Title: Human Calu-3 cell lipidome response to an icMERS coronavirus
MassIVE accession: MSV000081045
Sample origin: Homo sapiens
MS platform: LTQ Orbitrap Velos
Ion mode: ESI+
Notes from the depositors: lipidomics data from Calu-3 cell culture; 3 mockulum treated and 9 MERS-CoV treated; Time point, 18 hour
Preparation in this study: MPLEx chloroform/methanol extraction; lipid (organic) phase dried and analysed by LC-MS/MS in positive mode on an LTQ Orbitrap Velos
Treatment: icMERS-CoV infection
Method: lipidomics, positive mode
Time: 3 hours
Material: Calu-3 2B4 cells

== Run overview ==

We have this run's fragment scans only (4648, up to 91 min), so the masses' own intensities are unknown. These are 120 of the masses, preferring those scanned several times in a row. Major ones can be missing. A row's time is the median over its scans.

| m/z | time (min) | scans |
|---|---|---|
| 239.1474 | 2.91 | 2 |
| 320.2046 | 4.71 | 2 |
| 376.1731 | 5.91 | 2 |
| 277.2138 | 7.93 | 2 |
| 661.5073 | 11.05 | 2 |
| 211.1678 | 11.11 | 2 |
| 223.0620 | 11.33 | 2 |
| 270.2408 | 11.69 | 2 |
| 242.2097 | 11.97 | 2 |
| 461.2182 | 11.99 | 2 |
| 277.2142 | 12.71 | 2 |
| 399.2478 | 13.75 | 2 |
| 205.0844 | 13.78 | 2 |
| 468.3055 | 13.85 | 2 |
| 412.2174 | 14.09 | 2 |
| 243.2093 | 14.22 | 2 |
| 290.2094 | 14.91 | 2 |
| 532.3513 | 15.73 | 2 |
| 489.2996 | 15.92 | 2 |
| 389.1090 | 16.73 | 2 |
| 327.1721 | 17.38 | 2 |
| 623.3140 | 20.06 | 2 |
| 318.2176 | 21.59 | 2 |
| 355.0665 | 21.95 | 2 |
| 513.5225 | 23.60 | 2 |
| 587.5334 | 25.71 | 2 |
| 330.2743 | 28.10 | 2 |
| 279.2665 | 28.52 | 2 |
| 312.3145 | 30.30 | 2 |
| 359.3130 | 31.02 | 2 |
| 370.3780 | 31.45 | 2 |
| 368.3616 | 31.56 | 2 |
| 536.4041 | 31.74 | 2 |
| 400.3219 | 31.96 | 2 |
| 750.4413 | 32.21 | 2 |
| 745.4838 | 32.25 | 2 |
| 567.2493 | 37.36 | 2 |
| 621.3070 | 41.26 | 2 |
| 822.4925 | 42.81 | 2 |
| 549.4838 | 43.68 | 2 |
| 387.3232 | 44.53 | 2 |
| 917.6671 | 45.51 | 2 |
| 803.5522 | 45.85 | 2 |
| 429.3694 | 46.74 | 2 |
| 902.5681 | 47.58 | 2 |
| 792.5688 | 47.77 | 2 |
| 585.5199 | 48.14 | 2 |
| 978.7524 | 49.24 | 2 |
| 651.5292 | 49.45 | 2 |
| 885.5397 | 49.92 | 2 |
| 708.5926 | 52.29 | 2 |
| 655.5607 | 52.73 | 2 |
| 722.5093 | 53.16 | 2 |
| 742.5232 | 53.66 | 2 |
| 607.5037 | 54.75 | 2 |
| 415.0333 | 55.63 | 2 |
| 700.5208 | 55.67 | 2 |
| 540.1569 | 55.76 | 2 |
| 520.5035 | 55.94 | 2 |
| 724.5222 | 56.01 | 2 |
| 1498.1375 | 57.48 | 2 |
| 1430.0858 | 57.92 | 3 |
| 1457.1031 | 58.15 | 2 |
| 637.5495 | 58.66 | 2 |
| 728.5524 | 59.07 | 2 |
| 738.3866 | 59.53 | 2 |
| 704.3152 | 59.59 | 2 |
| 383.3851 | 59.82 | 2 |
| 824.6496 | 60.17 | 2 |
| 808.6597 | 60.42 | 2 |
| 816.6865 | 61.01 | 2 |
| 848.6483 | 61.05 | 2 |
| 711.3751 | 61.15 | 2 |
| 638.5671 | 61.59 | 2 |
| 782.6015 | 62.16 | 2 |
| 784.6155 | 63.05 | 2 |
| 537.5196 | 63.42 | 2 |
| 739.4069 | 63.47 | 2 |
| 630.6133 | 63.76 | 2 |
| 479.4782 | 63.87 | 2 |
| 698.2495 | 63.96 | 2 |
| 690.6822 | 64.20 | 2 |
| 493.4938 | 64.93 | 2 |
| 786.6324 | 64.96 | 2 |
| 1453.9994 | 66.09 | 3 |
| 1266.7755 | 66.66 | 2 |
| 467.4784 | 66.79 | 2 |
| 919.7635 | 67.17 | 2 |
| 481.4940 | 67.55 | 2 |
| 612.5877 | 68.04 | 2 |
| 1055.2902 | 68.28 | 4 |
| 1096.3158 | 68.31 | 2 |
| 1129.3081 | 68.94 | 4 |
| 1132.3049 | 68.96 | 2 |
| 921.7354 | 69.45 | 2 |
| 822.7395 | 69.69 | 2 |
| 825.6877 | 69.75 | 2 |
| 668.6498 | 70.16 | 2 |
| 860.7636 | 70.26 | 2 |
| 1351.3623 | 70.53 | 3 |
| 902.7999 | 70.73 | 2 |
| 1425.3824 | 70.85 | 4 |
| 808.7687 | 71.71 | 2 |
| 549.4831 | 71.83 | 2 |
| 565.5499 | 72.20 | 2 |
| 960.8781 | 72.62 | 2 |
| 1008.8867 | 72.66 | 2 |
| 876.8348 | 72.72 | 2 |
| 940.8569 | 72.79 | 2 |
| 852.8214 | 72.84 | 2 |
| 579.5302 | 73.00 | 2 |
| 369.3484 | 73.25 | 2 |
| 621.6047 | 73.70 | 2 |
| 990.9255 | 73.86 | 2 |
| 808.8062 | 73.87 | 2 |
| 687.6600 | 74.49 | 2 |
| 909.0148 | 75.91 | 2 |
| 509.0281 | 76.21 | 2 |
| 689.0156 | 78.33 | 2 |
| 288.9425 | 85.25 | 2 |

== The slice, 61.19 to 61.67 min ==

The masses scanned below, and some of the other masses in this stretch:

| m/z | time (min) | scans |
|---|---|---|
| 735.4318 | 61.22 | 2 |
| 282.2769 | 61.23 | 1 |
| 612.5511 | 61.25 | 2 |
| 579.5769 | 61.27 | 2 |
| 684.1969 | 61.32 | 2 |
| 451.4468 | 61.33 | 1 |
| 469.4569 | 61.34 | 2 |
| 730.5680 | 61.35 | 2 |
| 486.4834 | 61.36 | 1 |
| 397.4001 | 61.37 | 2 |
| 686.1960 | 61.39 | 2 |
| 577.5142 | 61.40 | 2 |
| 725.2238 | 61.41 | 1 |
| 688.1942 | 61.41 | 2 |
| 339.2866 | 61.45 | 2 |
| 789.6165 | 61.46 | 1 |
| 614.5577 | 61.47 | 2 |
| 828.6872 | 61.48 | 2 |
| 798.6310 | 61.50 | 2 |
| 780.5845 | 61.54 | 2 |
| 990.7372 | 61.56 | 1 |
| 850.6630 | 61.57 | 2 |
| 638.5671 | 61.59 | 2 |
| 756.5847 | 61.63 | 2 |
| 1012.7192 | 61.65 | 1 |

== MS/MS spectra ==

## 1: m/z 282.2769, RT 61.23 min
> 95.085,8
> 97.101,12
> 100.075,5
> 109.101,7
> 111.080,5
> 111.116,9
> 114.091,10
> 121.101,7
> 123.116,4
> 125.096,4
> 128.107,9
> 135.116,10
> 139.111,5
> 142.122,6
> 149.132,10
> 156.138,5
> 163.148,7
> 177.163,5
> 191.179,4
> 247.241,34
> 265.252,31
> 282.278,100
A weak lead: FA 18:1 amide, C18H35NO, [M+H]+.
Assigned peaks: m/z 95.085 C7H11+ | m/z 97.101 C7H13+ | m/z 100.075 C5H10NO+ | m/z 109.101 C8H13+ | m/z 111.080 C7H11O+ | m/z 111.116 C8H15+ | m/z 114.091 C6H12NO+ | m/z 121.101 C9H13+ | m/z 123.116 C9H15+ | m/z 125.096 C8H13O+ | m/z 128.107 C7H14NO+ | m/z 135.116 C10H15+ | m/z 139.111 C9H15O+ | m/z 142.122 C8H16NO+ | m/z 149.132 C11H17+ | m/z 156.138 C9H18NO+ | m/z 247.241 C18H31+ | m/z 265.252 C18H33O+ | m/z 282.278 precursor

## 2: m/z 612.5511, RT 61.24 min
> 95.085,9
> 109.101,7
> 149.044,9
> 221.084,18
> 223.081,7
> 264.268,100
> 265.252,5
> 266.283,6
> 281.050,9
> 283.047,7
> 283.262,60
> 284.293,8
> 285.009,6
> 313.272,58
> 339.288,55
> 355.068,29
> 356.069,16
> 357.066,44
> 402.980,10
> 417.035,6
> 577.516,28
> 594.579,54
Ion formula C37H74NO5+; adduct and structure open.
Assigned peaks: m/z 95.085 C7H11+ | m/z 109.101 C8H13+ | m/z 149.044 C5H9O5+ | m/z 264.268 C18H34N+ | m/z 265.252 C18H33O+ | m/z 266.283 C18H36N+ | m/z 283.262 C18H35O2+ | m/z 284.293 C18H38NO+ | m/z 313.272 C19H37O3+ | m/z 339.288 C21H39O3+ | m/z 577.516 C37H69O4+

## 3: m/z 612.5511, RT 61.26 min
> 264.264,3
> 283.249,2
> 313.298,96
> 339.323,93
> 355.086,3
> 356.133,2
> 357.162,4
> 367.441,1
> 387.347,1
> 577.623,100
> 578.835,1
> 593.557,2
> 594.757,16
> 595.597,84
Ion formula probably C37H74NO5+. Much of the strong signal is not assigned to this ion.

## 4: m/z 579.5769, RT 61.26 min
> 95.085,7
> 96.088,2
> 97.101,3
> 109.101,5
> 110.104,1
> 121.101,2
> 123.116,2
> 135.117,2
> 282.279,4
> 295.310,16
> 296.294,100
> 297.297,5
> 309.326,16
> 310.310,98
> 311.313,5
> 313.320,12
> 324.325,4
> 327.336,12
[M+H]+ of C37H74N2O2; probably N-[2-(heptadecanoylamino)ethyl]octadecanamide, CCCCCCCCCCCCCCCCCC(=O)NCCNC(=O)CCCCCCCCCCCCCCCC or a near isomer.
Assigned peaks: m/z 95.085 C7H11+ | m/z 109.101 C8H13+ | m/z 295.310 C19H39N2+ | m/z 296.294 C19H38NO+ | m/z 309.326 C20H41N2+ | m/z 310.310 C20H40NO+ | m/z 313.320 C19H41N2O+ | m/z 327.336 C20H43N2O+

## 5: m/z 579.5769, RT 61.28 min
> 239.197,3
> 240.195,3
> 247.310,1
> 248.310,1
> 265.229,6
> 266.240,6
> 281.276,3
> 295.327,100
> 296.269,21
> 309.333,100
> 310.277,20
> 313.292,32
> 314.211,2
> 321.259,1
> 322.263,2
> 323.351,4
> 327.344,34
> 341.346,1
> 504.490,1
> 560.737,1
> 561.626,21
Ion formula C37H75N2O2+; adduct and structure open. A better scan would help confirm this. Much of the strong signal is not assigned to this ion.

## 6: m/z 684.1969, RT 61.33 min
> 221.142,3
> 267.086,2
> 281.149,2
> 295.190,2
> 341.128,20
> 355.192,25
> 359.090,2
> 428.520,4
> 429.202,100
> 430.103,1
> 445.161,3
Reads as siloxane background ion. A better scan would help confirm this.

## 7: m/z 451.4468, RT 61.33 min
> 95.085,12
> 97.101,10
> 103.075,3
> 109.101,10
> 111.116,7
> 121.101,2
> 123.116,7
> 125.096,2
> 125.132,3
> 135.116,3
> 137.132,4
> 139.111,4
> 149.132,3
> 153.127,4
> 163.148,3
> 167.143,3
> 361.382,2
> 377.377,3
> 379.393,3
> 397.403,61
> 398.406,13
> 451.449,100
Ranked ion formulas (unconfirmed): C30H59O2+ 0.83. Under C30H59O2+: peaks explained: 397.403 C26H53O2+, 379.393 C26H51O+, 377.377 C26H49O+, 167.143 C11H19O+, 163.148 C12H19+, 153.127 C10H17O+, 149.132 C11H17+, 139.111 C9H15O+, 137.132 C10H17+, 135.116 C10H15+, 125.132 C9H17+, 125.096 C8H13O+, 123.116 C9H15+, 111.116 C8H15+, 109.101 C8H13+, 103.075 C5H11O2+, 97.101 C7H13+, 95.085 C7H11+.

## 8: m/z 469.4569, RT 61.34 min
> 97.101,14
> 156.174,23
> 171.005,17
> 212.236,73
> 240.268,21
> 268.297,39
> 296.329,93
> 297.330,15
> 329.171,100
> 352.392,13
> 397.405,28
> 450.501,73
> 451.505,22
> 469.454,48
Ion formula probably C30H61O3+. A better scan would help confirm this.

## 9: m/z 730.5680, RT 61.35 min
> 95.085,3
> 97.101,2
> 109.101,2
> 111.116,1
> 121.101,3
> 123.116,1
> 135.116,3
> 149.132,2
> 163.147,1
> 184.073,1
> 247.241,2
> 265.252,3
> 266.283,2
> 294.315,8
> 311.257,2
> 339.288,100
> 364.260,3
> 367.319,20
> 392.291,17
Ion formula C41H81NO7P+; adduct and structure open.
Assigned peaks: m/z 294.315 C20H40N+ | m/z 339.288 C21H39O3+ | m/z 367.319 C23H43O3+ | m/z 392.291 C20H43NO4P+

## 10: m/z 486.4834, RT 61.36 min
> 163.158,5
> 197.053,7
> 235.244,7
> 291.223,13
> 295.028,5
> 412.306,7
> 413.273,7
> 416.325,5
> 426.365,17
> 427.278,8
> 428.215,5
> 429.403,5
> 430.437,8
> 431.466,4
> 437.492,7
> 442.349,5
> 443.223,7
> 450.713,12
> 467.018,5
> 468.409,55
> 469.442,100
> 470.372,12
Ion formula probably C30H64NO3+. A better scan would help confirm this.

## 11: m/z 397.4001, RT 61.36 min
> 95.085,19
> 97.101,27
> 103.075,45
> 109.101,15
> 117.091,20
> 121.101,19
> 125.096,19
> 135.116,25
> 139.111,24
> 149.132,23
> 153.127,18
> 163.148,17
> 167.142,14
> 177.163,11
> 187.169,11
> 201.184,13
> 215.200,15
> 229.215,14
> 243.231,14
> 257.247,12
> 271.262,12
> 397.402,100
Ion C26H53O2+, likely [M+H]+ of C26H52O2; structure open.
Possible structures for C26H52O2 [M+H]+ (probability): 11% Methyl pentacosanoate, CCCCCCCCCCCCCCCCCCCCCCCCC(=O)OC | 4% Ethyl tetracosanoate, CCCCCCCCCCCCCCCCCCCCCCCC(=O)OCC | 3% octyl octadecanoate, CCCCCCCCCCCCCCCCCC(=O)OCCCCCCCC | 82% other
Assigned peaks: m/z 95.085 C7H11+ | m/z 97.101 C7H13+ | m/z 103.075 C5H11O2+ | m/z 109.101 C8H13+ | m/z 117.091 C6H13O2+ | m/z 121.101 C9H13+ | m/z 125.096 C8H13O+ | m/z 135.116 C10H15+ | m/z 139.111 C9H15O+ | m/z 149.132 C11H17+ | m/z 153.127 C10H17O+ | m/z 163.148 C12H19+ | m/z 167.142 C11H19O+ | m/z 177.163 C13H21+ | m/z 187.169 C11H23O2+ | m/z 201.184 C12H25O2+ | m/z 215.200 C13H27O2+ | m/z 229.215 C14H29O2+ | m/z 243.231 C15H31O2+ | m/z 257.247 C16H33O2+ | m/z 271.262 C17H35O2+ | m/z 397.402 precursor

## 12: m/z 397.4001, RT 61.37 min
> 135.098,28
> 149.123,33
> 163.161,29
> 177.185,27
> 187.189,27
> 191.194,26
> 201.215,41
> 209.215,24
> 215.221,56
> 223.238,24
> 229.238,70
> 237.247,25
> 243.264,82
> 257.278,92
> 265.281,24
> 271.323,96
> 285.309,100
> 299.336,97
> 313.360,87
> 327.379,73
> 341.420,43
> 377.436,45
Ion formula probably C26H53O2+. A better scan would help confirm this. Much of the strong signal is not assigned to this ion.

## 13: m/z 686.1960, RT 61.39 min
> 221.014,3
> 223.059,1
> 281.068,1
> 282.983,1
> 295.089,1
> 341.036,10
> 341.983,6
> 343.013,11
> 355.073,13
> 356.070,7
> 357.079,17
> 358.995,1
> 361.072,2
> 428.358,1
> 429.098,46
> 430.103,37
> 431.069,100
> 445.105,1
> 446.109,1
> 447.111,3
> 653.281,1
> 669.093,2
Reads as siloxane background ion. A better scan would help confirm this.

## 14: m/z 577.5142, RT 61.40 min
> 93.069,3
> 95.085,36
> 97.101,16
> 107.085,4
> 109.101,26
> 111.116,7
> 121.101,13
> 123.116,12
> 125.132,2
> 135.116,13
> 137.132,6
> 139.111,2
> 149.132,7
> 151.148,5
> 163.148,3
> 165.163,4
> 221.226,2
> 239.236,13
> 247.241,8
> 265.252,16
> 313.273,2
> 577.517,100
Ion formula C37H69O4+; adduct and structure open.
Assigned peaks: m/z 93.069 C7H9+ | m/z 95.085 C7H11+ | m/z 97.101 C7H13+ | m/z 107.085 C8H11+ | m/z 109.101 C8H13+ | m/z 111.116 C8H15+ | m/z 121.101 C9H13+ | m/z 123.116 C9H15+ | m/z 125.132 C9H17+ | m/z 135.116 C10H15+ | m/z 137.132 C10H17+ | m/z 139.111 C9H15O+ | m/z 149.132 C11H17+ | m/z 151.148 C11H19+ | m/z 163.148 C12H19+ | m/z 165.163 C12H21+ | m/z 221.226 C16H29+ | m/z 239.236 C16H31O+ | m/z 247.241 C18H31+ | m/z 265.252 C18H33O+ | m/z 313.273 C19H37O3+ | m/z 577.517 precursor

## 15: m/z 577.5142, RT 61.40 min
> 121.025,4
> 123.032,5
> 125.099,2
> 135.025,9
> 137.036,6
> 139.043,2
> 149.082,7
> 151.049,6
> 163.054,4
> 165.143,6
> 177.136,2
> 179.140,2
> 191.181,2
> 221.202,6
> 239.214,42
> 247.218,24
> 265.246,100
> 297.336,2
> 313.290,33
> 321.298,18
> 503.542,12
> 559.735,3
Ion formula probably C37H69O4+. A better scan would help confirm this.

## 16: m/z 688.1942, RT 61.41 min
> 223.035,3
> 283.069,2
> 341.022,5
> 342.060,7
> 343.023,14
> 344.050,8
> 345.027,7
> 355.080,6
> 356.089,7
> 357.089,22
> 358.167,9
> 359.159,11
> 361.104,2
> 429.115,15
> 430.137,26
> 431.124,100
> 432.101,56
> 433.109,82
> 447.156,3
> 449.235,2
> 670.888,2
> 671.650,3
Ranked ion formulas (unconfirmed): C29H39NO16P+ 0.12.

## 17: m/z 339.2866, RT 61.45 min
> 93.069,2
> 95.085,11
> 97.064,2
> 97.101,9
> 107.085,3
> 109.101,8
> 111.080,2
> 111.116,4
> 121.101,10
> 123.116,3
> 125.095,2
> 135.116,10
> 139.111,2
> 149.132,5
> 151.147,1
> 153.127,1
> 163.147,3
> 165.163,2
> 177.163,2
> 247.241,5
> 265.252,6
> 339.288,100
Ion C21H39O3+, likely [M+H-H2O]+ of C21H40O4; structure open.
Assigned peaks: m/z 93.069 C7H9+ | m/z 95.085 C7H11+ | m/z 97.064 C6H9O+ | m/z 97.101 C7H13+ | m/z 107.085 C8H11+ | m/z 109.101 C8H13+ | m/z 111.080 C7H11O+ | m/z 111.116 C8H15+ | m/z 121.101 C9H13+ | m/z 123.116 C9H15+ | m/z 125.095 C8H13O+ | m/z 135.116 C10H15+ | m/z 139.111 C9H15O+ | m/z 149.132 C11H17+ | m/z 151.147 C11H19+ | m/z 153.127 C10H17O+ | m/z 163.147 C12H19+ | m/z 165.163 C12H21+ | m/z 177.163 C13H21+ | m/z 247.241 C18H31+ | m/z 265.252 C18H33O+ | m/z 339.288 precursor

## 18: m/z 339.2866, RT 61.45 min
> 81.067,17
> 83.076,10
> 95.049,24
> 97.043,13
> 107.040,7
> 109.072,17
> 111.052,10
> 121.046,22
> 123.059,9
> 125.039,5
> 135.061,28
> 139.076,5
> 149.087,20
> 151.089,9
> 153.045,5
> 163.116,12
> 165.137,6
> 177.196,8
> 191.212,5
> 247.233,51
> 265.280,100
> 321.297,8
Ion formula C21H39O3+; adduct and structure open. A better scan would help confirm this. Much of the strong signal is not assigned to this ion.

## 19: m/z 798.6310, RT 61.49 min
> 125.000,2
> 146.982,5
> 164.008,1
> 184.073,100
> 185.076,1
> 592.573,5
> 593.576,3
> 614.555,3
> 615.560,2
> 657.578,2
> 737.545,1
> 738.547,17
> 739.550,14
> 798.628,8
A weak lead: PC O-38:3, C46H88NO7P, [M+H]+. A better scan would help confirm this.
Assigned peaks: m/z 184.073 C5H15NO4P+ | m/z 798.628 precursor

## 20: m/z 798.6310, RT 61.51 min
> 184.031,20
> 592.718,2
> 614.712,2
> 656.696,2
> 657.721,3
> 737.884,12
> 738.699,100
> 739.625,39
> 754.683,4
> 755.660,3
Ion formula probably C46H89NO7P+. A better scan would help confirm this. Much of the strong signal is not assigned to this ion.

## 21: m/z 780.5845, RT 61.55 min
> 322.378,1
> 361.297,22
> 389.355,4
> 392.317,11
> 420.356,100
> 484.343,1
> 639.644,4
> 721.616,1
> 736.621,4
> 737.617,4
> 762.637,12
Ion formula C45H83NO7P+; adduct and structure open. A better scan would help confirm this.

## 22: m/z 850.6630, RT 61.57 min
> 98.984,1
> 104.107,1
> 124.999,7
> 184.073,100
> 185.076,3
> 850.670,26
Lipid: PC O-42:5 (C50H92NO7P, [M+H]+). Only the total of carbons and double bonds is known.
Assigned peaks: m/z 124.999 C2H6O4P+ | m/z 184.073 C5H15NO4P+ | m/z 850.670 precursor

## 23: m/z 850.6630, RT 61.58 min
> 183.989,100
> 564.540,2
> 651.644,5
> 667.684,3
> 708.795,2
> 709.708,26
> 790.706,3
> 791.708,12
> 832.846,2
Ion formula probably C50H93NO7P+. A better scan would help confirm this.

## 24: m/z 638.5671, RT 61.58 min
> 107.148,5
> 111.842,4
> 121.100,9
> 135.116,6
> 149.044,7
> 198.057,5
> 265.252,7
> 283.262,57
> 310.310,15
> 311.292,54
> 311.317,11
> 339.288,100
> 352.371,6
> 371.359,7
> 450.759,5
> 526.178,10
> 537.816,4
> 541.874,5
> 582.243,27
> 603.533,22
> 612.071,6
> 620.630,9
The fragments point to diacylglycerol: DG 18:1_18:1, C39H72O5, [M+NH4]+.
Assigned peaks: m/z 121.100 C9H13+ | m/z 135.116 C10H15+ | m/z 149.044 C5H9O5+ | m/z 265.252 C18H33O+ | m/z 283.262 C18H35O2+ | m/z 310.310 C20H40NO+ | m/z 339.288 C21H39O3+ | m/z 603.533 C39H71O4+

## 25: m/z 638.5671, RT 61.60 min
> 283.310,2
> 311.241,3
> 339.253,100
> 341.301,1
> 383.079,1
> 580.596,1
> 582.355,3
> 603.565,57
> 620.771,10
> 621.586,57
Ion formula C39H76NO5+; adduct and structure open. A better scan would help confirm this. Much of the strong signal is not assigned to this ion.

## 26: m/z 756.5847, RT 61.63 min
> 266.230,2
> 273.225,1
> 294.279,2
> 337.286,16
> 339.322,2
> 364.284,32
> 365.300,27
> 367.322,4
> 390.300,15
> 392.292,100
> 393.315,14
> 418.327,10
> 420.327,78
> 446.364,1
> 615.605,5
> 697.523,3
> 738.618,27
Ion formula probably C43H83NO7P+. A better scan would help confirm this.
Assigned peaks: m/z 364.284 C22H38NO3+ | m/z 390.300 C24H40NO3+ | m/z 392.292 C20H43NO4P+ | m/z 393.315 C28H41O+ | m/z 615.605 C42H79O2+

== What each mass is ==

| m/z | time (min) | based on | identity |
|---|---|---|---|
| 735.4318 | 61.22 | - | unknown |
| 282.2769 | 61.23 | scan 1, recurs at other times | tentatively FA 18:1 amide, C18H35NO [M+H]+, usually a lab contaminant (perhaps background, or a peak's tail) |
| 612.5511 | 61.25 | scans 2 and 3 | C37H74NO5+ |
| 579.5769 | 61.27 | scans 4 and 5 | likely N-[2-(heptadecanoylamino)ethyl]octadecanamide or an isomer, C37H74N2O2 [M+H]+, usually a lab contaminant |
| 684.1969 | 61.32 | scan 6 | probably a siloxane background ion |
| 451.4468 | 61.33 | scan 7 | unknown |
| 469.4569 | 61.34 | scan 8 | tentatively C30H61O3+ |
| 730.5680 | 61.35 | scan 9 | C41H81NO7P+ |
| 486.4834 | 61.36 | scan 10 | tentatively C30H64NO3+ |
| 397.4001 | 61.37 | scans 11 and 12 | probably C26H52O2 [M+H]+ |
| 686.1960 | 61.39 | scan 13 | probably a siloxane background ion |
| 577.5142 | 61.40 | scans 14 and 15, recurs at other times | C37H69O4+ (perhaps background, or a peak's tail) |
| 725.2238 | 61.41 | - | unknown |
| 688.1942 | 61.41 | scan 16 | unknown |
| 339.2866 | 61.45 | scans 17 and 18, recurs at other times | probably C21H40O4 [M+H-H2O]+ (perhaps background, or a peak's tail) |
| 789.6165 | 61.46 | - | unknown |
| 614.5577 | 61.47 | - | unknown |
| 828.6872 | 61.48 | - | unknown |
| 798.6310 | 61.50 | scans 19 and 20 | tentatively PC O-38:3, C46H88NO7P [M+H]+ |
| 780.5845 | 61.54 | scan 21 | probably C45H83NO7P+ |
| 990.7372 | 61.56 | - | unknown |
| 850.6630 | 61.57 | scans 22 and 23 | PC O-42:5, C50H92NO7P [M+H]+ |
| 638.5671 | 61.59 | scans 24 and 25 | DG 18:1_18:1, C39H72O5 [M+NH4]+ |
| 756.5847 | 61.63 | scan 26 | tentatively C43H83NO7P+ |
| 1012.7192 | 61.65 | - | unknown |